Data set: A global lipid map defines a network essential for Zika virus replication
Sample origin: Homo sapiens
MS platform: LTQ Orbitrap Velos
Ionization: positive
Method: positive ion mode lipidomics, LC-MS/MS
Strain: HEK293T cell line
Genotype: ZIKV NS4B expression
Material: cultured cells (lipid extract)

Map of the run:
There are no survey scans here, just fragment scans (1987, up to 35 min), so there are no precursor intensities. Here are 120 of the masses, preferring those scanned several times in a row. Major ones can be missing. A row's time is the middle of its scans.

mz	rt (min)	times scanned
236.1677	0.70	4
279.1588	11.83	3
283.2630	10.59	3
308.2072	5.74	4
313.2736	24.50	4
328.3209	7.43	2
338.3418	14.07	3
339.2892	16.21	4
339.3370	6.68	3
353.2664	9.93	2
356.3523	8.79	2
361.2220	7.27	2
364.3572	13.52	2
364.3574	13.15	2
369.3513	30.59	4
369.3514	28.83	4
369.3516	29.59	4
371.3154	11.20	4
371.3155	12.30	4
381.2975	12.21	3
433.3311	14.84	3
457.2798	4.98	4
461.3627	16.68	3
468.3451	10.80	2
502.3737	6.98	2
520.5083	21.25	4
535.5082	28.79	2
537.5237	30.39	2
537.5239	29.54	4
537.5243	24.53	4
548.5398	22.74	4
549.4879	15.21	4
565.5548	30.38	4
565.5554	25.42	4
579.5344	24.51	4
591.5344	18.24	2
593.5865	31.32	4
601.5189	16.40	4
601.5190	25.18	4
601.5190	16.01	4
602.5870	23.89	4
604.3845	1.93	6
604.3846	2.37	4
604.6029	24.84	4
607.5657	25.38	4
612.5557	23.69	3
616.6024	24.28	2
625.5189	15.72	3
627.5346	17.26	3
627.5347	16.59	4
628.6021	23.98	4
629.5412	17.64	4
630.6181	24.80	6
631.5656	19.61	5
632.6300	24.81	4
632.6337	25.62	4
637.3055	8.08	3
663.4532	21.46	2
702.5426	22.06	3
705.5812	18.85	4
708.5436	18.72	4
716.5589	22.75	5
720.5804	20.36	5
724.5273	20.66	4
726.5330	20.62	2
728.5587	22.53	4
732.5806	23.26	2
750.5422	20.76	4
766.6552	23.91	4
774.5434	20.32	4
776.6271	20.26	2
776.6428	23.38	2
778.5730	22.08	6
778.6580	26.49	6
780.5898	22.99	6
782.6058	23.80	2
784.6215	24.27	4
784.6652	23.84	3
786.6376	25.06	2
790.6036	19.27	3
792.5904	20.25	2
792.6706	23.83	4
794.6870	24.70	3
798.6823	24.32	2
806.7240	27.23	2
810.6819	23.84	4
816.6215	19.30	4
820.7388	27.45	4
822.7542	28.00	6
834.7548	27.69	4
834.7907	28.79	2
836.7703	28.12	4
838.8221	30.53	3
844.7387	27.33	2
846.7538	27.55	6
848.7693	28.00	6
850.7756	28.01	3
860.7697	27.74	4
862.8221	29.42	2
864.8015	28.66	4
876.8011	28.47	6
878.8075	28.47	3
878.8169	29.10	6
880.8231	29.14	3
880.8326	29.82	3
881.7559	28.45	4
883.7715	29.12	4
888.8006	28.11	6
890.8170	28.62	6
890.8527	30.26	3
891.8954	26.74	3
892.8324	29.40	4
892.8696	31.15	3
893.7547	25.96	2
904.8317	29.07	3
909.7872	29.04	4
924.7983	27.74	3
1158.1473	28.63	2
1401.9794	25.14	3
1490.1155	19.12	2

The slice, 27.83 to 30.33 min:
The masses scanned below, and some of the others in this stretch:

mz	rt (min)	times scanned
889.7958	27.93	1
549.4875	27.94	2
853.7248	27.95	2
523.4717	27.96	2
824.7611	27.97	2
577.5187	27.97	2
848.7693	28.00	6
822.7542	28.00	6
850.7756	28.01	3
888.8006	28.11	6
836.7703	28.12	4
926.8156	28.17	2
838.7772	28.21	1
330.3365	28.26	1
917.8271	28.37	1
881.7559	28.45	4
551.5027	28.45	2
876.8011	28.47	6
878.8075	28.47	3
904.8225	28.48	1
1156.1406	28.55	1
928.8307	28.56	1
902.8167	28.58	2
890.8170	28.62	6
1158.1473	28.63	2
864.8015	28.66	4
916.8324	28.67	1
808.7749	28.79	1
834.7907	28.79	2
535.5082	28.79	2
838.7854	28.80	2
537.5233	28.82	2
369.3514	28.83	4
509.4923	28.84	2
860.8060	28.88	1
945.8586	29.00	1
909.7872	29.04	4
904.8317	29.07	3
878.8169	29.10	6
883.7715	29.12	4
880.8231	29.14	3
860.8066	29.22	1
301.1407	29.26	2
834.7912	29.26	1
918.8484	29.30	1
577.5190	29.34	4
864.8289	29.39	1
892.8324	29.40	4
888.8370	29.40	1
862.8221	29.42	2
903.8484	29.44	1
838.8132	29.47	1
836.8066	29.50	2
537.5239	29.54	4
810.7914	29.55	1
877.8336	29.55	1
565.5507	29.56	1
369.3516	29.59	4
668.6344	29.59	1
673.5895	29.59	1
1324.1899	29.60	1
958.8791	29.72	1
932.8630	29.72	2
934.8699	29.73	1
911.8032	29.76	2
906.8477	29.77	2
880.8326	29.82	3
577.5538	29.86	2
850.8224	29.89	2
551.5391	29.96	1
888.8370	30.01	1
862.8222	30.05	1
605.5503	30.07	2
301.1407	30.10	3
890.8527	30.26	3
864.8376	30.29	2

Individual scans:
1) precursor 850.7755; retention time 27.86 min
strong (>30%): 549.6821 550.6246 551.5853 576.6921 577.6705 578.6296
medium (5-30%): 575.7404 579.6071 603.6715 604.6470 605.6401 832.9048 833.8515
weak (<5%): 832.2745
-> Tentative composition C53H102NO6+. What was isolated is the M+2 isotope of that ion.

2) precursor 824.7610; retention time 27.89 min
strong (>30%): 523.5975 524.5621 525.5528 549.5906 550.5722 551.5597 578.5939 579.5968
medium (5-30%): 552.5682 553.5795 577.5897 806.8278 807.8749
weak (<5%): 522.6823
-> Tentative composition C51H100NO6+. What was isolated is the M+2 isotope of that ion.

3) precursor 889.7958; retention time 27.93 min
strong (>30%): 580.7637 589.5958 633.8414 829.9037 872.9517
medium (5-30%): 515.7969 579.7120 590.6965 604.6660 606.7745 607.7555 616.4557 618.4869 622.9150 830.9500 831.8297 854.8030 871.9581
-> Composition C55H105N2O6+; not identified further. This ion alone may not settle the call.

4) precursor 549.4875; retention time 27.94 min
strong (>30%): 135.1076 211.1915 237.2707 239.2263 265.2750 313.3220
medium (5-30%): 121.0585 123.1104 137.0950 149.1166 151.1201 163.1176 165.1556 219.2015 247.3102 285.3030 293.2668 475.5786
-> Composition C35H65O4+; not identified further. A better scan would help confirm this. Much of the strong signal is not assigned to this ion.

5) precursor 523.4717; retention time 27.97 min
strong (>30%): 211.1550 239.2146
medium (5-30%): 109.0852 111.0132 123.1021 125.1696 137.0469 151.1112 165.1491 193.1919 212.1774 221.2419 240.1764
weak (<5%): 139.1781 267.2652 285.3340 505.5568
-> Composition C33H63O4+; not identified further. A better scan would help confirm this. Much of the strong signal is not assigned to this ion.

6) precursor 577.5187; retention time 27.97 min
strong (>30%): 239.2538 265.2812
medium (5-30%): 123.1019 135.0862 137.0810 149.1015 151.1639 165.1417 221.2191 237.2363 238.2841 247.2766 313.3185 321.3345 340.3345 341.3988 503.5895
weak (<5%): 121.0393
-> Composition C37H69O4+; not identified further. A better scan would help confirm this. Much of the strong signal is not assigned to this ion.

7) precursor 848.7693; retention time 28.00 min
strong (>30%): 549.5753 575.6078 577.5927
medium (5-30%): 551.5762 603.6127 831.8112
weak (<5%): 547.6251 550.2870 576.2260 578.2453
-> Composition C53H102NO6+; not identified further. A better scan would help confirm this.

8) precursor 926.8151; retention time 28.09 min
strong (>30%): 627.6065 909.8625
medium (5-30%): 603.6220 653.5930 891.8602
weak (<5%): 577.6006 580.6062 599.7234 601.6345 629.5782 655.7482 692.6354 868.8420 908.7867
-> Tentative composition C59H108NO6+. A better scan would help confirm this. Much of the strong signal is not assigned to this ion.

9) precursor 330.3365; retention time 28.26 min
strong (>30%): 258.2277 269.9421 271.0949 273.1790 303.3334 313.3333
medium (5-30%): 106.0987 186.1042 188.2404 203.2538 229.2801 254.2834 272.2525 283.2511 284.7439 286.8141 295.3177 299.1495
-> Composition C20H44NO2+; not identified further. Much of the strong signal is not assigned to this ion.

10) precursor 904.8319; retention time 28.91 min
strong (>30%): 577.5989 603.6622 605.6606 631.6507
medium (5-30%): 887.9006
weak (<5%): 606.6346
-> Tentative composition C57H110NO6+. A better scan would help confirm this.

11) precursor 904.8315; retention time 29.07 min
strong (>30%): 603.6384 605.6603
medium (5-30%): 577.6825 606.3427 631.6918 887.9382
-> Ion C57H110NO6+, likely [M+NH4]+ of C57H106O6; structure open. (p = 0.72)

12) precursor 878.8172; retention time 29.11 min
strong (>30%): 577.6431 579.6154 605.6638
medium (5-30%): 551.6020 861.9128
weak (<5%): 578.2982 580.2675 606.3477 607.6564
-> Composition C55H108NO6+; not identified further. A better scan would help confirm this.

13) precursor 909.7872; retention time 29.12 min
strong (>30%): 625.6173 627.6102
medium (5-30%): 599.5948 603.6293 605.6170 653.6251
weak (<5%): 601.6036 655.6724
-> Elutes with scan 11, and together they fit one molecule, C57H106O6, as [M+NH4]+ there and [M+Na]+ here. The ion is then C57H106NaO6+.

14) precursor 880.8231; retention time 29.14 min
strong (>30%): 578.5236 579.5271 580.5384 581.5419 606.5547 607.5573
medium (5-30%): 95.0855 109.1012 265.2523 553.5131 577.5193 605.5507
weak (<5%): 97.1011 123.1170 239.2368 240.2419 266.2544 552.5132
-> Tentative composition C55H108NO6+. What was isolated is the M+2 isotope of that ion.

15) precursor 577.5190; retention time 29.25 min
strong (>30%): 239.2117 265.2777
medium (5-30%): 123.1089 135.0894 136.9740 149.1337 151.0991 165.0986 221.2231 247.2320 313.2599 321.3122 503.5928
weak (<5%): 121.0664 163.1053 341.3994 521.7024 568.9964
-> Tentative composition C37H69O4+. Much of the strong signal is not assigned to this ion.

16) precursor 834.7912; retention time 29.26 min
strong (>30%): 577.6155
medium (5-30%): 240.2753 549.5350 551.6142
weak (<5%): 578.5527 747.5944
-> Tentative composition C53H104NO5+. (p = 0.77)

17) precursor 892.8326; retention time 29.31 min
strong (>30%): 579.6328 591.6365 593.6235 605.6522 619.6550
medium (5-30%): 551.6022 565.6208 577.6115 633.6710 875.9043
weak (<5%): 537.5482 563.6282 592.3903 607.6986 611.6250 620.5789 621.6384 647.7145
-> Tentative composition C56H110NO6+. A better scan would help confirm this.

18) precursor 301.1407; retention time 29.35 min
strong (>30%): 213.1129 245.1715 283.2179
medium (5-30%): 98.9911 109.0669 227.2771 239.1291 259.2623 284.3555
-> Tentative composition C16H22NaO4+. A better scan would help confirm this.

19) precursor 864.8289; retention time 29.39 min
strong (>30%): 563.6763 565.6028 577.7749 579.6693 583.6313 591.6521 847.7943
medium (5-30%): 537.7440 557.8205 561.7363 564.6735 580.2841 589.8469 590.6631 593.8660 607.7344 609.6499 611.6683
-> Tentative composition C55H108NO5+. What was isolated is the M+2 isotope of that ion.

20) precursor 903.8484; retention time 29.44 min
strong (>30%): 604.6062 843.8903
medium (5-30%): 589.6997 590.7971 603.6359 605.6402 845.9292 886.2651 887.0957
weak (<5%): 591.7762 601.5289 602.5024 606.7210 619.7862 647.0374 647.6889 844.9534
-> Tentative composition C57H111N2O5+. This ion alone may not settle the call. Much of the strong signal is not assigned to this ion.

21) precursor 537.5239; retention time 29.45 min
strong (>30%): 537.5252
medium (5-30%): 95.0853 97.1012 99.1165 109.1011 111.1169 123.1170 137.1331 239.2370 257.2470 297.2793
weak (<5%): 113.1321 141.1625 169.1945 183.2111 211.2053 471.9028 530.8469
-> Small ions: 137.1331 C10H17+, 123.1170 C9H15+, 109.1011 C8H13+, 97.1012 C7H13+, 95.0853 C7H11+. Tentative formulas, best first: C35H69O3+, score 0.89. If right, neutral C35H68O3, [M+H]+. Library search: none.

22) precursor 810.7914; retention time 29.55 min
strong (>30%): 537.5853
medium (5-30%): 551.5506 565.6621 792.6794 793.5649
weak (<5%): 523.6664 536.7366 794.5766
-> Tentative composition C51H104NO5+. A better scan would help confirm this. (p = 0.71)

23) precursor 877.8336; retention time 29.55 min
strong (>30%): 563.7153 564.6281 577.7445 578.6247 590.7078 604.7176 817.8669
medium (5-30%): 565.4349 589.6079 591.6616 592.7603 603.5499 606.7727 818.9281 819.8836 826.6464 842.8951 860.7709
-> Tentative composition C55H109N2O5+. This ion alone may not settle the call.

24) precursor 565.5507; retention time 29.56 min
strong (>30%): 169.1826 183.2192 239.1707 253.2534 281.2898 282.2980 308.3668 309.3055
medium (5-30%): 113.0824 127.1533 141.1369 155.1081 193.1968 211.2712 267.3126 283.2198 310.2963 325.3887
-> Small ions: 113.0824 C4H9N4+. No confident formula. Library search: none.

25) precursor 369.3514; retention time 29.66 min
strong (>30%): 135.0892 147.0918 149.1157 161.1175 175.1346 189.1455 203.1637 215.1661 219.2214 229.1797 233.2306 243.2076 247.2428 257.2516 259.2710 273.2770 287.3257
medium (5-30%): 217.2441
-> Composition C27H45+; not identified further. A better scan would help confirm this. Much of the strong signal is not assigned to this ion.

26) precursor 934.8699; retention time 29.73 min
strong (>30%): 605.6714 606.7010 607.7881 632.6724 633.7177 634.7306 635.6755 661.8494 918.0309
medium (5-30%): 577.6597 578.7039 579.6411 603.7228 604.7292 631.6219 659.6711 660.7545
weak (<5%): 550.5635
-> Tentative composition C59H114NO6+. What was isolated is the M+2 isotope of that ion.

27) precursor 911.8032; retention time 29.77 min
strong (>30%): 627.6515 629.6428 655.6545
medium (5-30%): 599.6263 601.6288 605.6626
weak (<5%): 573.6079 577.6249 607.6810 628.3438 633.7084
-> Composition C57H108NaO6+; not identified further. A better scan would help confirm this.

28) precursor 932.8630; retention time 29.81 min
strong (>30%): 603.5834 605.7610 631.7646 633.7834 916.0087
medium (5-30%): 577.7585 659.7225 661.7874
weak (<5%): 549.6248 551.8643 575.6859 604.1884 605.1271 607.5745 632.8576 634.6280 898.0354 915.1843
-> Tentative composition C59H114NO6+.

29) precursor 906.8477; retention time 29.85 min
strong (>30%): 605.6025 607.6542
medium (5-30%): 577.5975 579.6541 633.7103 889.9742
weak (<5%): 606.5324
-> Tentative composition C57H112NO6+.

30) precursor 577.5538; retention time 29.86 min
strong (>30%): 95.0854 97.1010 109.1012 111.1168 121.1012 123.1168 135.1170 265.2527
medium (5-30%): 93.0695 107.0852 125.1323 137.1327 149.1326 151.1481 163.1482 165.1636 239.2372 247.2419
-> Tentative formulas, best first: C38H73O3+, score 0.53. Assuming C38H73O3+: assigned product ions: 97.1010 C7H13+, 95.0854 C7H11+. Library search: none.

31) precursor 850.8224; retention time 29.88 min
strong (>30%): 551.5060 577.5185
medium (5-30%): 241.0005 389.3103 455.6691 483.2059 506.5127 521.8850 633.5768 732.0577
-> Composition C54H108NO5+; not identified further.

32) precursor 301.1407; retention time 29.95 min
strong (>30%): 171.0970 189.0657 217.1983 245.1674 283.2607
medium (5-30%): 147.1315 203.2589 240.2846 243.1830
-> Tentative composition C16H22NaO4+. A better scan would help confirm this.

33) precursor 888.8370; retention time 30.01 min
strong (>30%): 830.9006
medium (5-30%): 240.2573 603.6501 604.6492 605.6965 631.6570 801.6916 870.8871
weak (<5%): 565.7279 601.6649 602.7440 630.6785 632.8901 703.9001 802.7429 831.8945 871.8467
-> Tentative composition C57H110NO5+. This ion alone may not settle the call.

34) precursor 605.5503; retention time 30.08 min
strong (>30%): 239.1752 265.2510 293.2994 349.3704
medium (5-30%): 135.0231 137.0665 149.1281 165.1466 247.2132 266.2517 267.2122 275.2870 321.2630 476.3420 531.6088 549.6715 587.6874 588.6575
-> Tentative composition C39H73O4+. A better scan would help confirm this.

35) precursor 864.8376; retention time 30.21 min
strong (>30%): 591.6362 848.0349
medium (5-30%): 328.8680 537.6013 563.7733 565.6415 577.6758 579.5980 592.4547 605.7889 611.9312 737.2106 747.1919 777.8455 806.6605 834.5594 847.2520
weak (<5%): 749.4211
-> Tentative composition C55H110NO5+.

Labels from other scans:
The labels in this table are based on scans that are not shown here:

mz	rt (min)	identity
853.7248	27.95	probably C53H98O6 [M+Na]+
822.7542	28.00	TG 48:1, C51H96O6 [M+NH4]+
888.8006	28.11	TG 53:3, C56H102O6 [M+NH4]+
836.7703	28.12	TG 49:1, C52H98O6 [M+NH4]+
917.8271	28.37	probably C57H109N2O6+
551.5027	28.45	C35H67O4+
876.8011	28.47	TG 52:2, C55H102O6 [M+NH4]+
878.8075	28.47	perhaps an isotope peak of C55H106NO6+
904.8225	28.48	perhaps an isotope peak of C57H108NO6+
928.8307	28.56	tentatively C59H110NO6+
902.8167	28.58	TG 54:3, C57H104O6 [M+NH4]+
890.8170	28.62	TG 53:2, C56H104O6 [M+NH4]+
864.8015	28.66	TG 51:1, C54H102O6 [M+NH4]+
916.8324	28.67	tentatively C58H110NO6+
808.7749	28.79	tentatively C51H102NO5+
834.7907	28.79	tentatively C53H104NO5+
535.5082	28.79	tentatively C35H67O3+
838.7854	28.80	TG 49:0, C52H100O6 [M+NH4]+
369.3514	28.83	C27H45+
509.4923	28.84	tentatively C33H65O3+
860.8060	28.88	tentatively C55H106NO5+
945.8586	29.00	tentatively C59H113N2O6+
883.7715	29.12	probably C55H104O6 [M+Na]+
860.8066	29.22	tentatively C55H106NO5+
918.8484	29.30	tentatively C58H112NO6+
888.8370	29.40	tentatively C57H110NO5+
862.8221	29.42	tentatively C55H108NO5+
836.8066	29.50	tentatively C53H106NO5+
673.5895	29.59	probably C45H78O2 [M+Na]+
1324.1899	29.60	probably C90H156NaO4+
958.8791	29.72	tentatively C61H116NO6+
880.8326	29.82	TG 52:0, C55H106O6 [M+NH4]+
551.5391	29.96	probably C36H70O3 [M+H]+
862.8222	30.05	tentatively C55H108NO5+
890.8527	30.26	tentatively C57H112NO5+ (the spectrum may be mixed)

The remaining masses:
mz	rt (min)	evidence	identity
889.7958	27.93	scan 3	probably C55H105N2O6+
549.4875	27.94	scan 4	probably C35H65O4+ (the spectrum may be mixed)
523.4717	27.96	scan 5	probably C33H63O4+ (the spectrum may be mixed)
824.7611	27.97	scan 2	perhaps an isotope peak of C51H100NO6+
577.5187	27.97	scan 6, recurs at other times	probably C37H69O4+ (the spectrum may be mixed) (perhaps background, or a peak's tail)
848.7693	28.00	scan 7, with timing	probably [M+NH4]+ of the molecule that gives 853.7248 (C53H98O6)
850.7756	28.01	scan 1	perhaps an isotope peak of C53H102NO6+
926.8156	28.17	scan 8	tentatively C59H108NO6+ (the spectrum may be mixed)
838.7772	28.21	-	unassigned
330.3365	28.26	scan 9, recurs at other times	probably C20H44NO2+ (the spectrum may be mixed) (perhaps background, or a peak's tail)
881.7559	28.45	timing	probably [M+Na]+ of the molecule that gives 876.8011 (TG 52:2)
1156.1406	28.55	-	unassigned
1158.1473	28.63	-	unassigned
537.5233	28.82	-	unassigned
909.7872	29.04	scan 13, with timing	probably [M+Na]+ of the molecule that gives 904.8317 (C57H106O6)
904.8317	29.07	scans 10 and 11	probably C57H106O6 [M+NH4]+
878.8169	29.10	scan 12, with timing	probably [M+NH4]+ of the molecule that gives 883.7715 (C55H104O6)
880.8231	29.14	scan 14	perhaps an isotope peak of C55H108NO6+
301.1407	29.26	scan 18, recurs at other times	tentatively C16H22NaO4+ (perhaps background, or a peak's tail)
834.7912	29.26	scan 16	tentatively C53H104NO5+
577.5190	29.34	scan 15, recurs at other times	tentatively C37H69O4+ (the spectrum may be mixed) (perhaps background, or a peak's tail)
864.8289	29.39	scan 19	perhaps an isotope peak of C55H108NO5+
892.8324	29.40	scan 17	tentatively C56H110NO6+
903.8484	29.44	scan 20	tentatively C57H111N2O5+ (the spectrum may be mixed)
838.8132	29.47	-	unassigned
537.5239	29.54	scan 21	unassigned
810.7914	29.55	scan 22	tentatively C51H104NO5+
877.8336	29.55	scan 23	tentatively C55H109N2O5+
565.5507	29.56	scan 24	unassigned
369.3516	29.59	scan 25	probably C27H45+ (the spectrum may be mixed)
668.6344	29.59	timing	probably [M+NH4]+ of the molecule that gives 673.5895 (C45H78O2)
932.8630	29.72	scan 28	tentatively C59H114NO6+
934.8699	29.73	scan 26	perhaps an isotope peak of C59H114NO6+
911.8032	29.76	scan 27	probably C57H108NaO6+
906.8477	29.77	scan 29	tentatively C57H112NO6+
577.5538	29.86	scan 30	unassigned
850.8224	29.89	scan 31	probably C54H108NO5+
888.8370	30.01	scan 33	tentatively C57H110NO5+
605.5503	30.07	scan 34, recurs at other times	tentatively C39H73O4+ (perhaps background, or a peak's tail)
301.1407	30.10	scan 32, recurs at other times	tentatively C16H22NaO4+ (perhaps background, or a peak's tail)
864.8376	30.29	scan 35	tentatively C55H110NO5+

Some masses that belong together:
- At 27.95 min, 2 masses probably come from one molecule, C53H98O6: 853.7248 [M+Na]+ and 848.7693 [M+NH4]+.
- At 28.47 min, 2 masses probably come from one molecule, TG 52:2 (C55H102O6): 876.8011 [M+NH4]+ and 881.7559 [M+Na]+.
- At 29.07 min, 2 masses probably come from one molecule, C57H106O6: 904.8317 [M+NH4]+ and 909.7872 [M+Na]+.
- At 29.12 min, 2 masses probably come from one molecule, C55H104O6: 883.7715 [M+Na]+ and 878.8169 [M+NH4]+.
- At 29.59 min, 2 masses probably come from one molecule, C45H78O2: 673.5895 [M+Na]+ and 668.6344 [M+NH4]+.